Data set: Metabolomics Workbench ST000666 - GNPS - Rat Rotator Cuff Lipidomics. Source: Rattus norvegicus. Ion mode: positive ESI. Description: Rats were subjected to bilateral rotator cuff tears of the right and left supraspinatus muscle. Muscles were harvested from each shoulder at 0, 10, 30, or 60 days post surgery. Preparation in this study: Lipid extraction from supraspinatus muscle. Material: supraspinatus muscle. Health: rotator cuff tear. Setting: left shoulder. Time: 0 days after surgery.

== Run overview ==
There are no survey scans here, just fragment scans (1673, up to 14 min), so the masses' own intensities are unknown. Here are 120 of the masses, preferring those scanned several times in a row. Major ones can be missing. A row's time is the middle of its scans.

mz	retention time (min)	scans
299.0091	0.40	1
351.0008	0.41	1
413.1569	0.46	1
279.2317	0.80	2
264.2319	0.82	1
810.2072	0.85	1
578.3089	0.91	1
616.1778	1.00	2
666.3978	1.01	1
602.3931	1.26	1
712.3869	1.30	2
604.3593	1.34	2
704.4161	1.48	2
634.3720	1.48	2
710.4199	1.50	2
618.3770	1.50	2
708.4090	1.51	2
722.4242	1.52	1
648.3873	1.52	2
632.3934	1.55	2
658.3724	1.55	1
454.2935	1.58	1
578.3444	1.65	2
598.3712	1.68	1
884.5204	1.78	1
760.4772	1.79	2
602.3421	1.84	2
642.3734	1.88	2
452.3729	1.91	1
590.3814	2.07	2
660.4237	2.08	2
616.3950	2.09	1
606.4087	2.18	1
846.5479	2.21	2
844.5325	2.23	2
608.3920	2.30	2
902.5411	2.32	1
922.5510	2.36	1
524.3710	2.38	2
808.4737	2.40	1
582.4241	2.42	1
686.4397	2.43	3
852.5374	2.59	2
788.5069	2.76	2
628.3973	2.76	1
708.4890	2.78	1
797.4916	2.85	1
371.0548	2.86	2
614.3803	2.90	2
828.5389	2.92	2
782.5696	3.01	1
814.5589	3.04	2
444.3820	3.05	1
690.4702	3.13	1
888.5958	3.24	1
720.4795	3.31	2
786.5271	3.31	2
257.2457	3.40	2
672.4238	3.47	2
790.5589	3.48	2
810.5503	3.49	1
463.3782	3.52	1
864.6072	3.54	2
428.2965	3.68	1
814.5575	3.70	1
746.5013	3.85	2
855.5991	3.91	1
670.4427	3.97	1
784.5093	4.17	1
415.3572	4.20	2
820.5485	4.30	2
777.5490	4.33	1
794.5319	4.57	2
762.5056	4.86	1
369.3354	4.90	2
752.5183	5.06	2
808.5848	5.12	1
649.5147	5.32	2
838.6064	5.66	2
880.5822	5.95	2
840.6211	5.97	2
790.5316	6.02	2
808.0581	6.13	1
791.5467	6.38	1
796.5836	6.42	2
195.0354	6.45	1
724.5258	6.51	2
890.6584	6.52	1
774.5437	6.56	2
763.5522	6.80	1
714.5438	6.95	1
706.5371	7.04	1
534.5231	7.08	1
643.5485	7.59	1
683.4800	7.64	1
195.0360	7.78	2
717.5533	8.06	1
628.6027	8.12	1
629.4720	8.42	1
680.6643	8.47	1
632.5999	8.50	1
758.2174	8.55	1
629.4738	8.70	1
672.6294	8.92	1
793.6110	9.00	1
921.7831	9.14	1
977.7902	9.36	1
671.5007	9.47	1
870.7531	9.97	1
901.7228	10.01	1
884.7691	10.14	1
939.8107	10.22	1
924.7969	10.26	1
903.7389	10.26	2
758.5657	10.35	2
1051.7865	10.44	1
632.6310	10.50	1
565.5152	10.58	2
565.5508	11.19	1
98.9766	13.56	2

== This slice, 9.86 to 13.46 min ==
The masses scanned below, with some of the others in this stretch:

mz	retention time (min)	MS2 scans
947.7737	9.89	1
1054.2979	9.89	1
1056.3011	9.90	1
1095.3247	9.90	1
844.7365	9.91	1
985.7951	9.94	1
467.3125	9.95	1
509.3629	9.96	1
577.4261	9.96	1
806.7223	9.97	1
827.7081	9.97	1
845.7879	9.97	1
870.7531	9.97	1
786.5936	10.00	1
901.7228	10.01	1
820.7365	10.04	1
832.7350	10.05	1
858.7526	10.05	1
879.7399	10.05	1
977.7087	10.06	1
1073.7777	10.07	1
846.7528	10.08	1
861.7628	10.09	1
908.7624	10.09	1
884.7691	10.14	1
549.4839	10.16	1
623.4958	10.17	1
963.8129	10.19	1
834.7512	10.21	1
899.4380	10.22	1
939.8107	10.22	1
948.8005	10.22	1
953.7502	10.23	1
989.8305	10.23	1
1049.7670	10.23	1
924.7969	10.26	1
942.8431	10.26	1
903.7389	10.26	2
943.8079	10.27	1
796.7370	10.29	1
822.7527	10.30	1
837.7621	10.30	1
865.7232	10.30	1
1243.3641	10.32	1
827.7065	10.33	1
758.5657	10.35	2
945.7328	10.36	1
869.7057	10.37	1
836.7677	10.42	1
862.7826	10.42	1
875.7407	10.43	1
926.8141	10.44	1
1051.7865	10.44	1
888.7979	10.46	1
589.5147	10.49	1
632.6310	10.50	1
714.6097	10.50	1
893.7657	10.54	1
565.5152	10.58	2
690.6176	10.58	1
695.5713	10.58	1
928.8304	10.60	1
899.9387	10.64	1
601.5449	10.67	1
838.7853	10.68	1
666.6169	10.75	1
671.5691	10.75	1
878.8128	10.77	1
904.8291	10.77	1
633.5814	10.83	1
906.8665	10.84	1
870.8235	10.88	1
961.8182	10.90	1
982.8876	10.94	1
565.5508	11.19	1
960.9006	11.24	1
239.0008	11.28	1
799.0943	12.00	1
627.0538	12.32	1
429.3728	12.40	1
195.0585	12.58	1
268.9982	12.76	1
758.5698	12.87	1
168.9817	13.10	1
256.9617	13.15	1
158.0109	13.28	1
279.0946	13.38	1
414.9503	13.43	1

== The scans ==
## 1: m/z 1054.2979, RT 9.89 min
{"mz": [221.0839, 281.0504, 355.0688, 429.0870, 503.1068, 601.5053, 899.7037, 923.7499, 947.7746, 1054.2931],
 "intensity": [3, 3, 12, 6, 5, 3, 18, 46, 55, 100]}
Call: Likely siloxane background ion. This scan alone may not settle the call.

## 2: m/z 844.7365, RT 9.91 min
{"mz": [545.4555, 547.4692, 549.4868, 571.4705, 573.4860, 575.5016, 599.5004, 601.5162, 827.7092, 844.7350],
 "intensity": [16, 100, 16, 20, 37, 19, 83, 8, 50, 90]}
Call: [M+NH4]+ of TG 50:4, C53H94O6 (rule-based lipid annotation). Sum composition; the individual chains are not resolved.
Annotated peaks:
m/z 545.4555 C35H61O4+
m/z 547.4692 C35H63O4+
m/z 549.4868 C35H65O4+
m/z 571.4705 C37H63O4+
m/z 573.4860 C37H65O4+
m/z 575.5016 C37H67O4+
m/z 599.5004 C39H67O4+
m/z 601.5162 C39H69O4+
m/z 827.7092 C53H95O6+ loss of NH3
m/z 844.7350 C53H98NO6+ precursor

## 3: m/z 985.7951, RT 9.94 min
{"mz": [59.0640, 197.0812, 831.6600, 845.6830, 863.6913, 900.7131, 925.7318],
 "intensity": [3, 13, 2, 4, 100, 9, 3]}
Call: Tentative composition C63H105N2O6+. Another ion of the same compound would help confirm this.
Annotated peaks:
m/z 197.0812 C10H13O4+
m/z 863.6913 C54H91N2O6+

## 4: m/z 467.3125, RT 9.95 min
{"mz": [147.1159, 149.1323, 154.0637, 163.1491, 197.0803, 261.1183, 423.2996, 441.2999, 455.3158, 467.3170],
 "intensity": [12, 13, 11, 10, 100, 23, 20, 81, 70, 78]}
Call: Low-mass fragments fit 163.1491 C12H19+, 149.1323 C11H17+. No formula scored well. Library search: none.

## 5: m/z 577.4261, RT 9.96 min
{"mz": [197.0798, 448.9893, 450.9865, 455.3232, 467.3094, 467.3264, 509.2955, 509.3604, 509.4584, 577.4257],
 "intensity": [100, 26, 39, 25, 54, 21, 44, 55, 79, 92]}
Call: No formula scored well. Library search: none.

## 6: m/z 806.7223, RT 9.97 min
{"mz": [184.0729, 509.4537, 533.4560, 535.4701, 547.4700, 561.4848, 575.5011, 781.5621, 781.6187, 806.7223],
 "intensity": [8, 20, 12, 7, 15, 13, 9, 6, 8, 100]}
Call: Level 4: C50H96NO6+.
Annotated peaks:
m/z 509.4537 C32H61O4+
m/z 533.4560 C34H61O4+
m/z 535.4701 C34H63O4+
m/z 547.4700 C35H63O4+
m/z 561.4848 C36H65O4+
m/z 575.5011 C37H67O4+
m/z 806.7223 C50H96NO6+ precursor

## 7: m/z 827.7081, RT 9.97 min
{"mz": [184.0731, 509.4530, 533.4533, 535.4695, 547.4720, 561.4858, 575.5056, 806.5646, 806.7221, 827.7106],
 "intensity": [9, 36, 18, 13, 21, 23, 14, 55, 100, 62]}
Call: Elutes with scan 2, and together they fit one molecule, C53H94O6, as [M+NH4]+ there and [M+H]+ here. That would make the ion C53H95O6+.

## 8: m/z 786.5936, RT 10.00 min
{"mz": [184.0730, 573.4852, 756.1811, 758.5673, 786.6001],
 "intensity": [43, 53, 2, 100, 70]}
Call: Tentative composition C44H85NO8P+. This scan alone may not settle the call.
Annotated peaks:
m/z 573.4852 C37H65O4+
m/z 758.5673 C42H81NO8P+ loss of C2H4
m/z 786.6001 C44H85NO8P+ precursor

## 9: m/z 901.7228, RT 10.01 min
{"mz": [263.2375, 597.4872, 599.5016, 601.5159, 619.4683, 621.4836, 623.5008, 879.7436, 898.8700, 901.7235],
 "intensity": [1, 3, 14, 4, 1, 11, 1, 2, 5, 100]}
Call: Tentative composition C57H98NaO6+.
Annotated peaks:
m/z 263.2375 C18H31O+
m/z 619.4683 C39H64NaO4+
m/z 621.4836 C39H66NaO4+
m/z 901.7235 C57H98NaO6+ precursor

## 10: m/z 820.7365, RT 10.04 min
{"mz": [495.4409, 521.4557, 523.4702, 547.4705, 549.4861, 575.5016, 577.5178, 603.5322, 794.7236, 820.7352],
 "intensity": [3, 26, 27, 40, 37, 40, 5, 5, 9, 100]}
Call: The ion is C51H98NO6+. Likely class: Glycerolipids.
Annotated peaks:
m/z 495.4409 C31H59O4+
m/z 521.4557 C33H61O4+
m/z 523.4702 C33H63O4+
m/z 547.4705 C35H63O4+
m/z 549.4861 C35H65O4+
m/z 575.5016 C37H67O4+
m/z 577.5178 C37H69O4+
m/z 603.5322 C39H71O4+
m/z 794.7236 C49H96NO6+ loss of C2H2
m/z 820.7352 C51H98NO6+ precursor

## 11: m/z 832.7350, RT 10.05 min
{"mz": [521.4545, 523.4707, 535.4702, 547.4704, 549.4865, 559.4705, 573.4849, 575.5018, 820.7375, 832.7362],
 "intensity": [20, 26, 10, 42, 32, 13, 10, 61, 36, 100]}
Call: The ion is C52H98NO6+. Likely class: Glycerolipids.
Annotated peaks:
m/z 521.4545 C33H61O4+
m/z 523.4707 C33H63O4+
m/z 535.4702 C34H63O4+
m/z 547.4704 C35H63O4+
m/z 549.4865 C35H65O4+
m/z 559.4705 C36H63O4+
m/z 573.4849 C37H65O4+
m/z 575.5018 C37H67O4+
m/z 832.7362 C52H98NO6+ precursor

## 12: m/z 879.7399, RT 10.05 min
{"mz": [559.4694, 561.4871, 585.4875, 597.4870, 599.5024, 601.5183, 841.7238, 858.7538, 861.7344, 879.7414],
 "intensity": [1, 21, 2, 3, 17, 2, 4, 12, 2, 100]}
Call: Tentative composition C57H99O6+.
Annotated peaks:
m/z 559.4694 C36H63O4+
m/z 561.4871 C36H65O4+
m/z 585.4875 C38H65O4+
m/z 597.4870 C39H65O4+
m/z 599.5024 C39H67O4+
m/z 601.5183 C39H69O4+
m/z 841.7238 C54H97O6+ loss of C3H2
m/z 861.7344 C57H97O5+ loss of H2O
m/z 879.7414 C57H99O6+ precursor

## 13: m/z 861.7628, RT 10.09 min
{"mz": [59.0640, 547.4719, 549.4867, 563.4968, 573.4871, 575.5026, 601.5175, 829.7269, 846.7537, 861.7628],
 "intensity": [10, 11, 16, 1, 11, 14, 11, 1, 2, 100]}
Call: Tentative composition C53H101N2O6+. Another ion of the same compound would help confirm this.
Annotated peaks:
m/z 547.4719 C35H63O4+
m/z 563.4968 C31H67N2O6+
m/z 861.7628 C53H101N2O6+ precursor

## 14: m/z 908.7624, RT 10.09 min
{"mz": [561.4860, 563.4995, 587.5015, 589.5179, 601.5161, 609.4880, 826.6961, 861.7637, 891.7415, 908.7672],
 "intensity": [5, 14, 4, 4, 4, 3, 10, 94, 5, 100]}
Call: Tentative composition C58H102NO6+.

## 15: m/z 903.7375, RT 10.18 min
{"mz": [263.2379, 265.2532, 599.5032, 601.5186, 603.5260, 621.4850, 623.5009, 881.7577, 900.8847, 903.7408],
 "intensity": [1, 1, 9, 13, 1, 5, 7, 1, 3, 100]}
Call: Likely formula C57H100O6 ([M+Na]+, ion C57H100NaO6+). Likely class: Glycerolipids.
Annotated peaks:
m/z 263.2379 C18H31O+
m/z 265.2532 C18H33O+
m/z 903.7408 C57H100NaO6+ precursor

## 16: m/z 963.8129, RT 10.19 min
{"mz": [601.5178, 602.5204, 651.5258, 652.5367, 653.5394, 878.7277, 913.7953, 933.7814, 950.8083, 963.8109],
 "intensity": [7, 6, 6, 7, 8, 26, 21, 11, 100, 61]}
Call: Tentative composition C61H107N2O6+. Another ion of the same compound would help confirm this.
Annotated peaks:
m/z 913.7953 C57H105N2O6+ loss of C4H2
m/z 933.7814 C60H103NO6+•
m/z 950.8083 C60H106N2O6+•
m/z 963.8109 C61H107N2O6+ precursor

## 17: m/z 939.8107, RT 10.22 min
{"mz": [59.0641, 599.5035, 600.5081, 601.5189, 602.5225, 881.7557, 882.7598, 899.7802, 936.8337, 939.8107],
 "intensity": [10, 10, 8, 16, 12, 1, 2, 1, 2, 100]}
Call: Tentative composition C59H107N2O6+. Another ion of the same compound would help confirm this.
Annotated peaks:
m/z 599.5035 C39H67O4+
m/z 601.5189 C39H69O4+
m/z 881.7557 C57H101O6+ loss of C2H6N2
m/z 899.7802 C56H103N2O6+ loss of C3H4
m/z 939.8107 C59H107N2O6+ precursor

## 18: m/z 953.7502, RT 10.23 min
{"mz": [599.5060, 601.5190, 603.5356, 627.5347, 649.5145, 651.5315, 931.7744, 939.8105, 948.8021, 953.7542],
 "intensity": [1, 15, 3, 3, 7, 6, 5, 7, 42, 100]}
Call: Tentative composition C61H102NaO6+.

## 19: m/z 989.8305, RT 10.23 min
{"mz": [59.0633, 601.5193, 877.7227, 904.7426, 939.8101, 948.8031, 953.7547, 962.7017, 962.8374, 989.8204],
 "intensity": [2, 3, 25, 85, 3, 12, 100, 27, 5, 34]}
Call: Tentative composition C63H109N2O6+. Another ion of the same compound would help confirm this.

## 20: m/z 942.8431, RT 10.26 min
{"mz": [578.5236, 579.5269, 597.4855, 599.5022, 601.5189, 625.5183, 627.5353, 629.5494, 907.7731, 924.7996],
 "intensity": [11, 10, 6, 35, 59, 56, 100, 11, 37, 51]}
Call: Likely formula C60H108O6 ([M+NH4]+, ion C60H112NO6+). Likely class: Glycerolipids.
Annotated peaks:
m/z 599.5022 C39H67O4+
m/z 601.5189 C39H69O4+
m/z 627.5353 C41H71O4+
m/z 629.5494 C41H73O4+

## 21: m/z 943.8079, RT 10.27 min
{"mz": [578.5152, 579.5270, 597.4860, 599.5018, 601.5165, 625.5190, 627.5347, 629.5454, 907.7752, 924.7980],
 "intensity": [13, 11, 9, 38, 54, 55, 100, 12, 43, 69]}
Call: Tentative composition C63H107O5+.
Annotated peaks:
m/z 597.4860 C39H65O4+
m/z 599.5018 C39H67O4+
m/z 601.5165 C39H69O4+
m/z 625.5190 C41H69O4+
m/z 627.5347 C41H71O4+
m/z 924.7980 C63H104O4+•

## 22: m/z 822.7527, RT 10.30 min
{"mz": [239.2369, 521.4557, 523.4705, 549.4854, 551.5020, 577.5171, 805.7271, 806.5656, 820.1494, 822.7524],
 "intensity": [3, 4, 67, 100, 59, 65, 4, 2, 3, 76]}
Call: Lipid: TG 48:1 (C51H96O6, [M+NH4]+).
Annotated peaks:
m/z 521.4557 C33H61O4+
m/z 523.4705 C33H63O4+
m/z 549.4854 C35H65O4+
m/z 551.5020 C35H67O4+
m/z 577.5171 C37H69O4+
m/z 822.7524 C51H100NO6+ precursor

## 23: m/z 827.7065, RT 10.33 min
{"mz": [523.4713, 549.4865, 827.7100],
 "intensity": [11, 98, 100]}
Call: Comes out with scan 22, and the two masses fit one molecule, C51H96O6, as [M+NH4]+ there and [M+Na]+ here. The ion is then C51H96NaO6+.

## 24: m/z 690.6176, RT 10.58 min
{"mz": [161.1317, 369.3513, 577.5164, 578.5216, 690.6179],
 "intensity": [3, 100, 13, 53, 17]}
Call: Fragments are those of a cholesteryl ester. Mass fits CE 20:4, C47H76O2, as [M+NH4]+. Double-bond position and branching are not determined.
Annotated peaks:
m/z 369.3513 C27H45+
m/z 690.6179 C47H80NO2+ precursor

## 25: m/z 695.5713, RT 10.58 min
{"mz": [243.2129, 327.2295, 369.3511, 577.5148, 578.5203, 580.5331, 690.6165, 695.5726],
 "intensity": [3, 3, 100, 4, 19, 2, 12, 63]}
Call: Comes out with scan 24, and together they fit one molecule, C47H76O2, as [M+NH4]+ there and [M+Na]+ here. Likely the lipid CE 20:4 (C47H76O2, [M+Na]+).

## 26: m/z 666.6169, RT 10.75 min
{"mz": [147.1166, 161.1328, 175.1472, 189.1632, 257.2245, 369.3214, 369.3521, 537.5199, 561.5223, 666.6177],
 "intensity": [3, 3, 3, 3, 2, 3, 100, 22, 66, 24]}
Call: Fragments are those of a cholesteryl ester. Mass fits CE 18:2, C45H76O2, as [M+NH4]+. The chain is known only by its carbons and double bonds.
Annotated peaks:
m/z 369.3521 C27H45+
m/z 666.6177 C45H80NO2+ precursor

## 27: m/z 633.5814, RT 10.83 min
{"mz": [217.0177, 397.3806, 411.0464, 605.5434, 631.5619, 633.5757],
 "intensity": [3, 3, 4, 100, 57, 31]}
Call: Likely inorganic or metal-containing ion.

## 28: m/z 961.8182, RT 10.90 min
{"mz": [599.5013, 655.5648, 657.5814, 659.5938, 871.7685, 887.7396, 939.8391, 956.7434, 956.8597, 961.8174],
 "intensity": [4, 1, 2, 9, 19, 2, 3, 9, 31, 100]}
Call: Tentative composition C61H110NaO6+.

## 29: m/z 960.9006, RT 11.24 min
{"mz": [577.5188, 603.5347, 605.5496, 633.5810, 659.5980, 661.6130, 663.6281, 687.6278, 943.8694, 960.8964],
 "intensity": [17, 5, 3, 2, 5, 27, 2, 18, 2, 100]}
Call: Tentative composition C61H118NO6+.
Annotated peaks:
m/z 577.5188 C37H69O4+
m/z 603.5347 C39H71O4+
m/z 605.5496 C39H73O4+
m/z 633.5810 C41H77O4+
m/z 659.5980 C43H79O4+
m/z 661.6130 C43H81O4+
m/z 663.6281 C43H83O4+
m/z 687.6278 C45H83O4+
m/z 943.8694 C61H115O6+ loss of NH3
m/z 960.8964 C61H118NO6+ precursor

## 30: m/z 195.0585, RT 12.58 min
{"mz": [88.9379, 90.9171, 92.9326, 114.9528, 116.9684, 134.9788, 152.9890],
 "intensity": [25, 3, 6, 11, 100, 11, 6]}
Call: Likely inorganic or metal-containing ion.

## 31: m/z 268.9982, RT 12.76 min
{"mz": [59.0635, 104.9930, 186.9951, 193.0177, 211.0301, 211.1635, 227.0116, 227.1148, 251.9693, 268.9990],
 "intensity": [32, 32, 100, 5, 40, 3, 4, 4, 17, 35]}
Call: Likely salt cluster ion: C6H9O6Na4+.

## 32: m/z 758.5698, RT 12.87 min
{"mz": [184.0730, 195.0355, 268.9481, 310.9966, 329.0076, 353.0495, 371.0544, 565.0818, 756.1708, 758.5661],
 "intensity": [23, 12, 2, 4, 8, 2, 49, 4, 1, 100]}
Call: The ion is C42H81NO8P+.

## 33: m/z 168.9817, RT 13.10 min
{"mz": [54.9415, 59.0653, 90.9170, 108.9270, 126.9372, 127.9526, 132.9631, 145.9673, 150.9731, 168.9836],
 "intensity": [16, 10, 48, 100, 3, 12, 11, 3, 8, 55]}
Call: Likely inorganic or metal-containing ion.

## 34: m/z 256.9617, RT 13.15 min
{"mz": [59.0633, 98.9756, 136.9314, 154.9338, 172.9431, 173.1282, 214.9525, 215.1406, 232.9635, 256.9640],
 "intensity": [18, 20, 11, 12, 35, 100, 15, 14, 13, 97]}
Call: Likely inorganic or metal-containing ion.

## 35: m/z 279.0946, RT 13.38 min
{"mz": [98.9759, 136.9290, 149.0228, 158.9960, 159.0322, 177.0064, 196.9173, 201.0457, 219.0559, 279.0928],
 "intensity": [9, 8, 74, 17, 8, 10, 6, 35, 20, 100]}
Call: The ion is C18H16OP+.

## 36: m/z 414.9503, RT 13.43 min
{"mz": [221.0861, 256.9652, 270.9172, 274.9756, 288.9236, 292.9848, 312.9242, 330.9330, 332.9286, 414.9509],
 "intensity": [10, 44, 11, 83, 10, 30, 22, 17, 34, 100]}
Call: Likely inorganic or metal-containing ion.

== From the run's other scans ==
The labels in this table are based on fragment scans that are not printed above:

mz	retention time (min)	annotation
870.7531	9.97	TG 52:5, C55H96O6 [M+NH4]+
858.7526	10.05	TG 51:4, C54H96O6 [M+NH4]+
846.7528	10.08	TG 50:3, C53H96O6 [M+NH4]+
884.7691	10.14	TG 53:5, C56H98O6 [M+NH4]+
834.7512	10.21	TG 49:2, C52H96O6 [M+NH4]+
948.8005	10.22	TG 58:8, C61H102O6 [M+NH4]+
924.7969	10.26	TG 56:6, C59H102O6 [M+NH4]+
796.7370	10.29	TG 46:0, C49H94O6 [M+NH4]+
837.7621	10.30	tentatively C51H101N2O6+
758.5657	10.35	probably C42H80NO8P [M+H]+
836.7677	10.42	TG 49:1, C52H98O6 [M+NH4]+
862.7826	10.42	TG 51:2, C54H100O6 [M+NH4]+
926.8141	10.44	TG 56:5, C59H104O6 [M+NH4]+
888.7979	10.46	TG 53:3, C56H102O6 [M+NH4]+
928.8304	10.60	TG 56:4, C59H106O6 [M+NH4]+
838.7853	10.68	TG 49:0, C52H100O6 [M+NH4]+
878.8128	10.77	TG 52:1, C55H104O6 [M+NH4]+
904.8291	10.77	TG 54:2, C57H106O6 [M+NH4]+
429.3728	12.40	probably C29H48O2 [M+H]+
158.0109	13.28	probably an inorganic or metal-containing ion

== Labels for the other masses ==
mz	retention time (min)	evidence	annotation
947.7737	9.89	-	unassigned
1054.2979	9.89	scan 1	probably a siloxane background ion
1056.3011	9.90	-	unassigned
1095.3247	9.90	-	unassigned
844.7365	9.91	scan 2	TG 50:4, C53H94O6 [M+NH4]+
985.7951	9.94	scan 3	tentatively C63H105N2O6+
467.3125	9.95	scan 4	unassigned
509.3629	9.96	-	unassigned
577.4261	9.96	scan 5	unassigned
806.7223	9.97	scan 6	C50H96NO6+
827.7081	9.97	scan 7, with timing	probably [M+H]+ of the molecule that gives 844.7365 (TG 50:4)
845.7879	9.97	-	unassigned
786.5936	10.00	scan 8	tentatively C44H85NO8P+
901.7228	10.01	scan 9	tentatively C57H98NaO6+
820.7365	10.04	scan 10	C51H98NO6+
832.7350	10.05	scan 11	C52H98NO6+
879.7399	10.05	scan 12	tentatively C57H99O6+
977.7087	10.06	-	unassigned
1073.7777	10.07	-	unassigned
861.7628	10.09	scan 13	tentatively C53H101N2O6+
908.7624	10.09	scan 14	tentatively C58H102NO6+
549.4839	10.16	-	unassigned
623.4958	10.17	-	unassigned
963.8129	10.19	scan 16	tentatively C61H107N2O6+
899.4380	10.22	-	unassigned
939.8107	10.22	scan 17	tentatively C59H107N2O6+
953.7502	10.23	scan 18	tentatively C61H102NaO6+
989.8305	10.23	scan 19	tentatively C63H109N2O6+
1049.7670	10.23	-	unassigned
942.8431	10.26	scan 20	probably C60H108O6 [M+NH4]+
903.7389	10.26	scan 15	probably C57H100O6 [M+Na]+
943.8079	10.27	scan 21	tentatively C63H107O5+
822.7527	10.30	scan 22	TG 48:1, C51H96O6 [M+NH4]+
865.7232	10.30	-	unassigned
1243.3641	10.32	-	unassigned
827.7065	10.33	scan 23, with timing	probably [M+Na]+ of the molecule that gives 822.7527 (TG 48:1)
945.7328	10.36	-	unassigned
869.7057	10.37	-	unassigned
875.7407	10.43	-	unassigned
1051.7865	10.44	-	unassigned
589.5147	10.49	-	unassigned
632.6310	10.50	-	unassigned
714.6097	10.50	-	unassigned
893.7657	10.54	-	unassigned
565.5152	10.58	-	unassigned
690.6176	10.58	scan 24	CE 20:4, C47H76O2 [M+NH4]+
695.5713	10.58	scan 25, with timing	probably [M+Na]+ of the molecule that gives 690.6176 (CE 20:4)
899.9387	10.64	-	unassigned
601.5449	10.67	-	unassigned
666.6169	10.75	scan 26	CE 18:2, C45H76O2 [M+NH4]+
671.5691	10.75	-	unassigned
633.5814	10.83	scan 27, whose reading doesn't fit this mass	unassigned
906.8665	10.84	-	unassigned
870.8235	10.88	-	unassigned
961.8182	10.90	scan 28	tentatively C61H110NaO6+
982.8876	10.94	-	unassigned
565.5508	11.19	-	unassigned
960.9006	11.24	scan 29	tentatively C61H118NO6+
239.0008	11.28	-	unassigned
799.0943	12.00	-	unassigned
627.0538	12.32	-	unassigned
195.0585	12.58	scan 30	probably an inorganic or metal-containing ion
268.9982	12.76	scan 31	probably a salt cluster ion
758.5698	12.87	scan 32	probably C42H81NO8P+
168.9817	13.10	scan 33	probably an inorganic or metal-containing ion
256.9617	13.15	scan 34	probably an inorganic or metal-containing ion
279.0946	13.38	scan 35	probably C18H16OP+
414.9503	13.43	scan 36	probably an inorganic or metal-containing ion

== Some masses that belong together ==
- At 9.91 min, 2 masses probably come from one molecule, TG 50:4 (C53H94O6): 844.7365 [M+NH4]+ and 827.7081 [M+H]+.
- At 10.30 min, 2 masses probably come from one molecule, TG 48:1 (C51H96O6): 822.7527 [M+NH4]+ and 827.7065 [M+Na]+.
- At 10.58 min, 2 masses probably come from one molecule, CE 20:4 (C47H76O2): 690.6176 [M+NH4]+ and 695.5713 [M+Na]+.